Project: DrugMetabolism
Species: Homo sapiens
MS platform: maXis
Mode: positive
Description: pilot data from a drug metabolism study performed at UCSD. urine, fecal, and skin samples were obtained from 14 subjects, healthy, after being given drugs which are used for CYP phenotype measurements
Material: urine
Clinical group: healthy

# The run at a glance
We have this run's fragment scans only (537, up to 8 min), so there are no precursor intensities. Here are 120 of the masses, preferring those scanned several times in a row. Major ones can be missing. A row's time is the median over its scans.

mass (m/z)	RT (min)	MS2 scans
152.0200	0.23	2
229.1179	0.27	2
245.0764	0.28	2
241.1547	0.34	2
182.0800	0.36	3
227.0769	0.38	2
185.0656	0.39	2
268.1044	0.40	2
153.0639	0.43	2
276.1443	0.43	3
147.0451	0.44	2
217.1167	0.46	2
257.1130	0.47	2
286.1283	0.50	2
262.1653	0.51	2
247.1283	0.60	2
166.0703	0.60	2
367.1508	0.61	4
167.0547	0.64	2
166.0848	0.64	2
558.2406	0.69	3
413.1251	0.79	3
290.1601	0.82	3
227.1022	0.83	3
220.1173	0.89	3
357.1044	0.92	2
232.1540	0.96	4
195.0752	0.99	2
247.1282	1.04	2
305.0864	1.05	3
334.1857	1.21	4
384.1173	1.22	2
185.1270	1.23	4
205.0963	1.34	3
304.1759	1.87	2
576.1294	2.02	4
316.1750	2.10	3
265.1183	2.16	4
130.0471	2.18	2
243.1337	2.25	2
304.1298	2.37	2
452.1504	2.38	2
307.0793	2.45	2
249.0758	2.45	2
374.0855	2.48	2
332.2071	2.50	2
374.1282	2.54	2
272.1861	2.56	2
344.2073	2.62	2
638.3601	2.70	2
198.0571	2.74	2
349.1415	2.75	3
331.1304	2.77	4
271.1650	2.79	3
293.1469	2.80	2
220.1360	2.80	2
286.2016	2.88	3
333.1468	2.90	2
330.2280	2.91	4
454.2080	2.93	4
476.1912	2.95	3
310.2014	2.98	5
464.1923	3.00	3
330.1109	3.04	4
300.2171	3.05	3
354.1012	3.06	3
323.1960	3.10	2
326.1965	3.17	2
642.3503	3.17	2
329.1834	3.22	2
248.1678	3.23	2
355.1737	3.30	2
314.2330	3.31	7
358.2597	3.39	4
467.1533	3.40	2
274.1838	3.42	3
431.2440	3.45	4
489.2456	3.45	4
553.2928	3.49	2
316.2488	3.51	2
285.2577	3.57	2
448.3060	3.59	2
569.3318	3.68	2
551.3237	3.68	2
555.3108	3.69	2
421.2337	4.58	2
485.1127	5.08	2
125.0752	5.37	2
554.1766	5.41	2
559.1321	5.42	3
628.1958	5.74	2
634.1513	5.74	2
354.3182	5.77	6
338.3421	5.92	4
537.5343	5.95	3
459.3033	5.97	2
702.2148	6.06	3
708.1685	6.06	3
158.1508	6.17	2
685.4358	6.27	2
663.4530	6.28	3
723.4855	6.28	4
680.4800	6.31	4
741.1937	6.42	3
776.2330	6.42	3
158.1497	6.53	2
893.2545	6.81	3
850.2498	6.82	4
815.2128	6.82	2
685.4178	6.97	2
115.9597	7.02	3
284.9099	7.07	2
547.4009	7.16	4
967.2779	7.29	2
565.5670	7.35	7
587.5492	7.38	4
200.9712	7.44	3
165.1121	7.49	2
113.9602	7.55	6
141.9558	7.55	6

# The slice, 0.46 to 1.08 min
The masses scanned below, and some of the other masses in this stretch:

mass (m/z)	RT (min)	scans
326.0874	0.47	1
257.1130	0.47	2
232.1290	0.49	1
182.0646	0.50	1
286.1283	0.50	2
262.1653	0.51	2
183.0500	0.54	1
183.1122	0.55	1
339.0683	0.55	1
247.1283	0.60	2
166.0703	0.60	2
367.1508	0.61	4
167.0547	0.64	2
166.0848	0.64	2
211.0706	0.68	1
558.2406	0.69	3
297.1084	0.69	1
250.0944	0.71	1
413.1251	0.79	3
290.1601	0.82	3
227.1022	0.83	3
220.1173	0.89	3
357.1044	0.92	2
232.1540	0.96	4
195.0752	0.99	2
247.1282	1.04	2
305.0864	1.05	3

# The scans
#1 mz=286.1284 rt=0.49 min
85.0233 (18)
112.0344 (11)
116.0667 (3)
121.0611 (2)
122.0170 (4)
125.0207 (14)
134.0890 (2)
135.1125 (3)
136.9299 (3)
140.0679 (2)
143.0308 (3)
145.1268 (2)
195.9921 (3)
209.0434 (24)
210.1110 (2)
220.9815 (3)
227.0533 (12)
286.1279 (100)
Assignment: Ion formula C13H20NO6+; adduct and structure open. This scan alone may not settle the call.

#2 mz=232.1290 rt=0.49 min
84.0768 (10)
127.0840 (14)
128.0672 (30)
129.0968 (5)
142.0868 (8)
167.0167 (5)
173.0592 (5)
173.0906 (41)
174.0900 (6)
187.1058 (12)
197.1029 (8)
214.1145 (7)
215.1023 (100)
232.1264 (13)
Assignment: [M+H]+ of C9H17N3O4; best candidate, uncertain: N-acetylhomocitrulline, CC(=O)NC(CCCCNC(N)=O)C(=O)O. Likely class: Carboxylic acids and derivatives.
Candidates, with the chance of each: N-acetylhomocitrulline, CC(=O)NC(CCCCNC(N)=O)C(=O)O as [M+H]+ (0.54); N-[4-(2,5-dioxo-1,3-oxazolidin-4-yl)butyl]acetamide, CC(=O)NCCCCC1NC(=O)OC1=O as [M+NH4]+ (0.04); (5-acetamido-6-amino-6-oxohexyl)carbamic acid, CC(=O)NC(CCCCNC(=O)O)C(N)=O as [M+H]+ (0.03); none of these (0.39)
Fragment ions: 232.1264 C9H18N3O4+ precursor; 215.1023 C9H15N2O4+ (NH3 lost); 187.1058 C8H15N2O3+ (CH3NO lost); 173.0906 C7H13N2O3+ (C2H5NO lost); 142.0868 C7H12NO2+ (C2H6N2O2 lost)

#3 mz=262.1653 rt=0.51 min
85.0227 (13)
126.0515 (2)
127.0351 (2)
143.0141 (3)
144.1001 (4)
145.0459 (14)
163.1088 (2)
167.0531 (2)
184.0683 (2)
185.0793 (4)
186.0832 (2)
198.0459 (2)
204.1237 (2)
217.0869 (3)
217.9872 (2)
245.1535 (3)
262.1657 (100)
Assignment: Likely formula C12H23NO5 ([M+H]+, ion C12H24NO5+).

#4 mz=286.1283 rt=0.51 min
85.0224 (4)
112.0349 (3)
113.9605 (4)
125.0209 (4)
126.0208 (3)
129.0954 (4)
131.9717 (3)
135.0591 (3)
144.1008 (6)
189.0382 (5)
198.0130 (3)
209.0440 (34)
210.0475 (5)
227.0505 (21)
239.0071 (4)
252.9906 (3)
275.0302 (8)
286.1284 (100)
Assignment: Ion formula C13H20NO6+; adduct and structure open. This scan alone may not settle the call.

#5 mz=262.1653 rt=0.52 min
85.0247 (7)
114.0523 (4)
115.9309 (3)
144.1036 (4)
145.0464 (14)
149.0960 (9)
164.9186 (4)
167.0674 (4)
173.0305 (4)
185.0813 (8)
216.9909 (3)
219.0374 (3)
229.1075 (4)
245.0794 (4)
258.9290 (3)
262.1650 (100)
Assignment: Ion formula C12H24NO5+; adduct and structure open. This scan alone may not settle the call.

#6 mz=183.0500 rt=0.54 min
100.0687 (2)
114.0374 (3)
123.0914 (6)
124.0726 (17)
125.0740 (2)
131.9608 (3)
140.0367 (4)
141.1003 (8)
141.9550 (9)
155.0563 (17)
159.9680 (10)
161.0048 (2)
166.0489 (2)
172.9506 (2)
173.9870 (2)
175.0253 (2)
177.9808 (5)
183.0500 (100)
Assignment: Ion formula probably C6H7N4O3+. This scan alone may not settle the call.

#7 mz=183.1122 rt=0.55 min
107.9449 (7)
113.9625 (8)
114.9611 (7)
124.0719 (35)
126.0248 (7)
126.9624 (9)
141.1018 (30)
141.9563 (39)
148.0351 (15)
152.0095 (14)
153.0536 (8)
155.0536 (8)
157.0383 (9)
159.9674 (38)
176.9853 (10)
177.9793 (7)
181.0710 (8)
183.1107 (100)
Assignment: Ion formula C9H15N2O2+; adduct and structure open. This scan alone may not settle the call.

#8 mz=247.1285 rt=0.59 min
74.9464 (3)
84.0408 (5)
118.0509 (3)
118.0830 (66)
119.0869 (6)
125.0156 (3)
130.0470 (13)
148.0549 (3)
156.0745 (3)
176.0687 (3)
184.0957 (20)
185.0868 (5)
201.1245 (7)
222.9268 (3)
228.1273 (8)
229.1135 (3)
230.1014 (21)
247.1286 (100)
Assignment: Ion formula C10H19N2O5+; adduct and structure open. This scan alone may not settle the call.

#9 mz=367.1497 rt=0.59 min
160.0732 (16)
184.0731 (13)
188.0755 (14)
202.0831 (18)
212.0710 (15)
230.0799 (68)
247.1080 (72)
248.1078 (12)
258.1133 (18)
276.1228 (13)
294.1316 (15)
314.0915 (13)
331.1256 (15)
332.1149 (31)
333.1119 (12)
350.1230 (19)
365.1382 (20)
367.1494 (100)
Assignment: [M+H]+ of C17H22N2O7; a weak lead is Tryptophan 2-C-mannoside, NC(Cc1c(C2OC(CO)C(O)C(O)C2O)[nH]c2ccccc12)C(=O)O or something close to it.
Candidates for C17H22N2O7 [M+H]+, with the chance of each: Tryptophan 2-C-mannoside, NC(Cc1c(C2OC(CO)C(O)C(O)C2O)[nH]c2ccccc12)C(=O)O (0.38); O=C(O)C1Cc2c([nH]c3ccccc23)C(C(O)C(O)C(O)C(O)CO)N1 (0.09); none of these (0.53)
Fragment ions: 367.1494 C17H23N2O7+ precursor; 350.1230 C17H20NO7+ (NH3 lost); 332.1149 C17H18NO6+ (H2O + NH3 lost); 331.1256 C17H19N2O5+ (2 H2O lost); 294.1316 C15H20NO5+ (C2H3NO2 lost); 276.1228 C15H18NO4+ (C2H5NO3 lost); 258.1133 C15H16NO3+; 247.1080 C13H15N2O3+; 230.0799 C13H12NO3+

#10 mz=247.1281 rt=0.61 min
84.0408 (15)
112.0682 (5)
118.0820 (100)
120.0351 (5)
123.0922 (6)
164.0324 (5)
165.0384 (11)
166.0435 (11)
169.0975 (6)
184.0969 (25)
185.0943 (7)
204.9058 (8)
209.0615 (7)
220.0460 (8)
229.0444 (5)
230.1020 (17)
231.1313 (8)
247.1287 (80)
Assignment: Ion formula C10H19N2O5+; adduct and structure open. This scan alone may not settle the call.

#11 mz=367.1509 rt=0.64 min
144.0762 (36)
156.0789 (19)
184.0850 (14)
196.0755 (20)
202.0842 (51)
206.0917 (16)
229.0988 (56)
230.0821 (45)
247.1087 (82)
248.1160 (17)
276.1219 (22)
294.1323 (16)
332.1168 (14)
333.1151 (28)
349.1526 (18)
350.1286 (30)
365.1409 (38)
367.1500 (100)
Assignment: Likely Tryptophan 2-C-mannoside, NC(Cc1c(C2OC(CO)C(O)C(O)C2O)[nH]c2ccccc12)C(=O)O or a close isomer (C17H22N2O7, [M+H]+). This scan alone may not settle the call.
Candidates for C17H22N2O7 [M+H]+, with the chance of each: Tryptophan 2-C-mannoside, NC(Cc1c(C2OC(CO)C(O)C(O)C2O)[nH]c2ccccc12)C(=O)O (0.30); none of these (0.70)
Fragment ions: 367.1500 C17H23N2O7+ precursor; 294.1323 C15H20NO5+ (C2H3NO2 lost); 276.1219 C15H18NO4+ (C2H5NO3 lost); 247.1087 C13H15N2O3+; 230.0821 C13H12NO3+; 202.0842 C12H12NO2+; 196.0755 C13H10NO+; 156.0789 C11H10N+

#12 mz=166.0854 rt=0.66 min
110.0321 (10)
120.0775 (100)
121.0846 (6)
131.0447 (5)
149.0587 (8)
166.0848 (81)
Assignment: Ion formula probably C9H12NO2+. This scan alone may not settle the call.

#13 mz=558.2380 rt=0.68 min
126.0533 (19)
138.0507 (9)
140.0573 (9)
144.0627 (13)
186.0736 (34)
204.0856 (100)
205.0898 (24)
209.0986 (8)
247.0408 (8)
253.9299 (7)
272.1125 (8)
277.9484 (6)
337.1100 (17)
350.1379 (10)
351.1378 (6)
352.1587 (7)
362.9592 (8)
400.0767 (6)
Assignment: Likely formula C22H39NO15 ([M+H]+, ion C22H40NO15+).
Candidates for C22H39NO15 [M+H]+, with the chance of each: COC1C(CO)OC(OC2C(O)C(CO)OC(O)C2NC(C)=O)C(OC2OC(C)C(O)C(O)C2OC)C1O (0.19); CC(=O)NC1C(OCC2C(C)OC(CO)C(O)C2O)OC(CO)C(OC2OC(CO)C(O)C(O)C2O)C1O (0.05); COCC1OC(OC2C(NC(C)=O)C(O)OC(CO)C2OC2OC(C)C(O)C(O)C2O)C(O)C(O)C1OC (0.04); none of these (0.72)
Fragment ions: 352.1587 C14H26NO9+; 337.1100 C13H21O10+; 272.1125 C12H18NO6+; 204.0856 C8H14NO5+; 186.0736 C8H12NO4+; 126.0533 C6H8NO2+

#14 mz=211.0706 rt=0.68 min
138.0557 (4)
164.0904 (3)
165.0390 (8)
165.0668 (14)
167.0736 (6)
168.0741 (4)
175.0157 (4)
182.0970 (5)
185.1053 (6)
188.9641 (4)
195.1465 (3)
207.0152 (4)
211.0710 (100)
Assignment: Ion formula C9H11N2O4+; adduct and structure open. This scan alone may not settle the call.

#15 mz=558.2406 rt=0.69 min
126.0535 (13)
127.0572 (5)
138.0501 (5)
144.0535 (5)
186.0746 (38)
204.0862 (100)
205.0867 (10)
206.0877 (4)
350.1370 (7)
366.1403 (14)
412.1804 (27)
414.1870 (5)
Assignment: Likely formula C22H39NO15 ([M+H]+, ion C22H40NO15+).
Fragment ions: 412.1804 C16H30NO11+; 366.1403 C14H24NO10+; 204.0862 C8H14NO5+; 186.0746 C8H12NO4+; 126.0535 C6H8NO2+

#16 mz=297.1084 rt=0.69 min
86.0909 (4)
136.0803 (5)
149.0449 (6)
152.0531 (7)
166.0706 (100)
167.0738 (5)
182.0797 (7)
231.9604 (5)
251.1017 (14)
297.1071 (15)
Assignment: Mass differences fit CH2O2 to 251.1017. Candidate ion formulas, none certain: C13H17N2O6+, score 0.79. If right, neutral C13H16N2O6, [M+H]+. Assuming C13H17N2O6+: fragment formulas: 251.1017 C12H15N2O4+, 182.0797 C9H12NO3+, 166.0706 C5H12NO5+, 152.0531 C4H10NO5+, 149.0449 C5H9O5+. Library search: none.

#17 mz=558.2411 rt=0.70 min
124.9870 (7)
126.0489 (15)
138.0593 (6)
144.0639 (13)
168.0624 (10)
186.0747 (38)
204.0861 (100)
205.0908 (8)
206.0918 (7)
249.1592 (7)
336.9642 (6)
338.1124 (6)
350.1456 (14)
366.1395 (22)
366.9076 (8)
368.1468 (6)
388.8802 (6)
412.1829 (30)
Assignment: Likely formula C22H39NO15 ([M+H]+, ion C22H40NO15+).
Candidates for C22H39NO15 [M+H]+, with the chance of each: COC1C(CO)OC(OC2C(O)C(CO)OC(O)C2NC(C)=O)C(OC2OC(C)C(O)C(O)C2OC)C1O (0.22); COCC1OC(OC2C(NC(C)=O)C(O)OC(CO)C2OC2OC(C)C(O)C(O)C2O)C(O)C(O)C1OC (0.08); none of these (0.70)
Fragment ions: 412.1829 C16H30NO11+; 366.1395 C14H24NO10+; 350.1456 C14H24NO9+; 204.0861 C8H14NO5+; 186.0747 C8H12NO4+; 144.0639 C6H10NO3+

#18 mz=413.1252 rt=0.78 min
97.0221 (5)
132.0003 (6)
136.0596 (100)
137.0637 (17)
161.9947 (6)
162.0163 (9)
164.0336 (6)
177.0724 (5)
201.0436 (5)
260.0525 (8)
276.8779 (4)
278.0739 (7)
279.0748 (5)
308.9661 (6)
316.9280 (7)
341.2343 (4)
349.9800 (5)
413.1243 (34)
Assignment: Likely formula C15H20N6O6S ([M+H]+, ion C15H21N6O6S+). Likely class: 5'-deoxyribonucleosides. This scan alone may not settle the call.
Candidates for C15H20N6O6S [M+H]+, with the chance of each: CC(=O)NC(CSCC1OC(n2cnc3c(N)ncnc32)C(O)C1O)C(=O)O (in silico) (0.20); none of these (0.80)
Fragment ions: 413.1243 C15H21N6O6S+ precursor; 279.0748 C8H15N4O5S+; 278.0739 C12H12N3O5+; 164.0336 C8H6NO3+

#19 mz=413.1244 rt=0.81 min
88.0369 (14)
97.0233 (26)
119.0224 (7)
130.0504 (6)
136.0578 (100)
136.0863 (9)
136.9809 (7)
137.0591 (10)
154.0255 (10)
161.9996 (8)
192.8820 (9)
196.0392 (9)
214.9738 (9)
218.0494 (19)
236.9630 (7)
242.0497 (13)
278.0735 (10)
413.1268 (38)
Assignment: Likely formula C15H20N6O6S ([M+H]+, ion C15H21N6O6S+). Likely class: 5'-deoxyribonucleosides. This scan alone may not settle the call.
Candidates for C15H20N6O6S [M+H]+, with the chance of each: CC(=O)NC(CSCC1OC(n2cnc3c(N)ncnc32)C(O)C1O)C(=O)O (in silico) (0.20); none of these (0.80)
Fragment ions: 413.1268 C15H21N6O6S+ precursor; 278.0735 C12H12N3O5+; 242.0497 C7H8N5O5+; 136.0863 C7H10N3+; 130.0504 C5H8NO3+

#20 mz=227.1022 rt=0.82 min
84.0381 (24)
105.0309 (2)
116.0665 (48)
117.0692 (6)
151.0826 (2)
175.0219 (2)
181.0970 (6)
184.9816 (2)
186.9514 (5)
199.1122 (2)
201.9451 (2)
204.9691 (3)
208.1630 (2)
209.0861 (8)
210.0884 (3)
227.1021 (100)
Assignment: Ion formula probably C10H15N2O4+.

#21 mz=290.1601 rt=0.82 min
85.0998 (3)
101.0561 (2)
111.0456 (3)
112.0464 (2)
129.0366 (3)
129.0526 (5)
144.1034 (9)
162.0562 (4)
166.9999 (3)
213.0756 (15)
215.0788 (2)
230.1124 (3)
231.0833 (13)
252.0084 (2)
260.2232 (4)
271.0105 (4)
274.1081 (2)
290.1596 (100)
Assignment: Ion formula probably C13H24NO6+.

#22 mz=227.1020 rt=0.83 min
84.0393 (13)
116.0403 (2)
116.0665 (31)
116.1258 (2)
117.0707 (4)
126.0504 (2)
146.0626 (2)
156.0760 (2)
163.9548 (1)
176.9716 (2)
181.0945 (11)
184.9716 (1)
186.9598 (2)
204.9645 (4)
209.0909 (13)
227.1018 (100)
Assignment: Ion formula C10H15N2O4+; adduct and structure open. This scan alone may not settle the call.

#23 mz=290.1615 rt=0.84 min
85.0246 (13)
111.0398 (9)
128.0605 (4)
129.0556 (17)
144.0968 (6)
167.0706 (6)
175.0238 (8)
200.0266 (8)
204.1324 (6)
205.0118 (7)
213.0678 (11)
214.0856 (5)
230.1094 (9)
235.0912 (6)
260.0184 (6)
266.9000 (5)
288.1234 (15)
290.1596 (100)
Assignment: Ion formula probably C13H24NO6+. This scan alone may not settle the call.

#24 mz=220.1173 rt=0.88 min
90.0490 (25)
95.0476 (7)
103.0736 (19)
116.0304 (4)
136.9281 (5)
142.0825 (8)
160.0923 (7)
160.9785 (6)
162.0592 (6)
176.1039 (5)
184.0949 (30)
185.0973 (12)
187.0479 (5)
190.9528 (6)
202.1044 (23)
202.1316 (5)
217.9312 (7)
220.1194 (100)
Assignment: Ion formula C9H18NO5+; adduct and structure open.

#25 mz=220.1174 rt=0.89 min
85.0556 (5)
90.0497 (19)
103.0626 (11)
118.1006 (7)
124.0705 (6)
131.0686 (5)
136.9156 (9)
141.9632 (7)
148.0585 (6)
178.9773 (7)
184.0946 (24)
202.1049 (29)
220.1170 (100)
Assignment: Likely formula C9H17NO5 ([M+H]+, ion C9H18NO5+).
Candidates for C9H17NO5 [M+H]+, with the chance of each: pantothenic acid, CC(C)(CO)C(O)C(=O)NCCC(=O)O (0.33); Hyacinthacine c4, CC1C(O)C(O)C2C(O)C(O)C(CO)N12 (0.05); none of these (0.62)
Fragment ions: 220.1170 C9H18NO5+ precursor; 202.1049 C9H16NO4+ (H2O lost); 184.0946 C9H14NO3+ (2 H2O lost); 148.0585 C5H10NO4+ (C4H8O lost); 131.0686 C6H11O3+ (C3H7NO2 lost)

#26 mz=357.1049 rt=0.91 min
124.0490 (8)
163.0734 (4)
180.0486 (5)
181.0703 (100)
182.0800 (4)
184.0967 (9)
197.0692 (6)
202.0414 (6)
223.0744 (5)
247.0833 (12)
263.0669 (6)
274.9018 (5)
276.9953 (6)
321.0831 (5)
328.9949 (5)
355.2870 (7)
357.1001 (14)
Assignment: Mass differences fit C6H8O6 to 181.0703. Candidate ion formulas, none certain: C16H16F3N2O4+, score 0.11. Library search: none.

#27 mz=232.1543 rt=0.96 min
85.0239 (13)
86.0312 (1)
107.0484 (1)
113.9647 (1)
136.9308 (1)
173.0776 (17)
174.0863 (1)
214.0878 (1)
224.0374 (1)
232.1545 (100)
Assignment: Ion formula C11H22NO4+; adduct and structure open. This scan alone may not settle the call.

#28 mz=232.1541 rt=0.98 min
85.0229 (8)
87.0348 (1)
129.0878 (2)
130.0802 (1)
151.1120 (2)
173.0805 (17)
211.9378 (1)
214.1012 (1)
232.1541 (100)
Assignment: Ion formula probably C11H22NO4+.
Fragment ions: 232.1541 C11H22NO4+ precursor; 173.0805 C8H13O4+ (C3H9N lost); 151.1120 C10H15O+

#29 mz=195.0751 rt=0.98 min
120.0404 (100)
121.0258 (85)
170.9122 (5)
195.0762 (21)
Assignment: Ion formula C9H11N2O3+; adduct and structure open. This scan alone may not settle the call. Some main peaks are unassigned, so the spectrum may be mixed.

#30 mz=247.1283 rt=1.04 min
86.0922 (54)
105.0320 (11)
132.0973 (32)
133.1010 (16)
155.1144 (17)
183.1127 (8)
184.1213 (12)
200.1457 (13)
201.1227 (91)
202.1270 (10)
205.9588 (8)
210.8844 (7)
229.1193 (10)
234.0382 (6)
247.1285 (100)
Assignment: Ion formula C10H19N2O5+; adduct and structure open. This scan alone may not settle the call.

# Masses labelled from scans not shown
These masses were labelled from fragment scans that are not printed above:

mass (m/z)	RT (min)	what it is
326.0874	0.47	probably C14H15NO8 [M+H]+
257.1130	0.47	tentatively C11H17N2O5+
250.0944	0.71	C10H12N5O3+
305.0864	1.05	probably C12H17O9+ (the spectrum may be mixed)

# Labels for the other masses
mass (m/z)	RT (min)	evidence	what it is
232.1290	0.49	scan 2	tentatively N-acetylhomocitrulline, C9H17N3O4 [M+H]+
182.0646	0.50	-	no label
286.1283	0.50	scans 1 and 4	probably C13H20NO6+
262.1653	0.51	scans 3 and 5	probably C12H23NO5 [M+H]+
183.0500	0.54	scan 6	tentatively C6H7N4O3+
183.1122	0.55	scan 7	probably C9H15N2O2+
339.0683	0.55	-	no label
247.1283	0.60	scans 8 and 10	probably C10H19N2O5+
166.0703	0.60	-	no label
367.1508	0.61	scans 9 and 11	likely Tryptophan 2-C-mannoside or an isomer, C17H22N2O7 [M+H]+
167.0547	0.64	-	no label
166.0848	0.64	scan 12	tentatively C9H12NO2+
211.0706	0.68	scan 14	probably C9H11N2O4+
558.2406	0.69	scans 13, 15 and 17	probably C22H39NO15 [M+H]+
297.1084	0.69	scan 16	no label
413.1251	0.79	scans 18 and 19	probably C15H20N6O6S [M+H]+
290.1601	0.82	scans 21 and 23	tentatively C13H24NO6+
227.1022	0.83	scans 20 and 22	tentatively C10H15N2O4+
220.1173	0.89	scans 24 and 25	probably C9H17NO5 [M+H]+
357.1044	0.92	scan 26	no label
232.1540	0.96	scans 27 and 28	probably C11H22NO4+
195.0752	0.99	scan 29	probably C9H11N2O3+ (the spectrum may be mixed)
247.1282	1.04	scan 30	probably C10H19N2O5+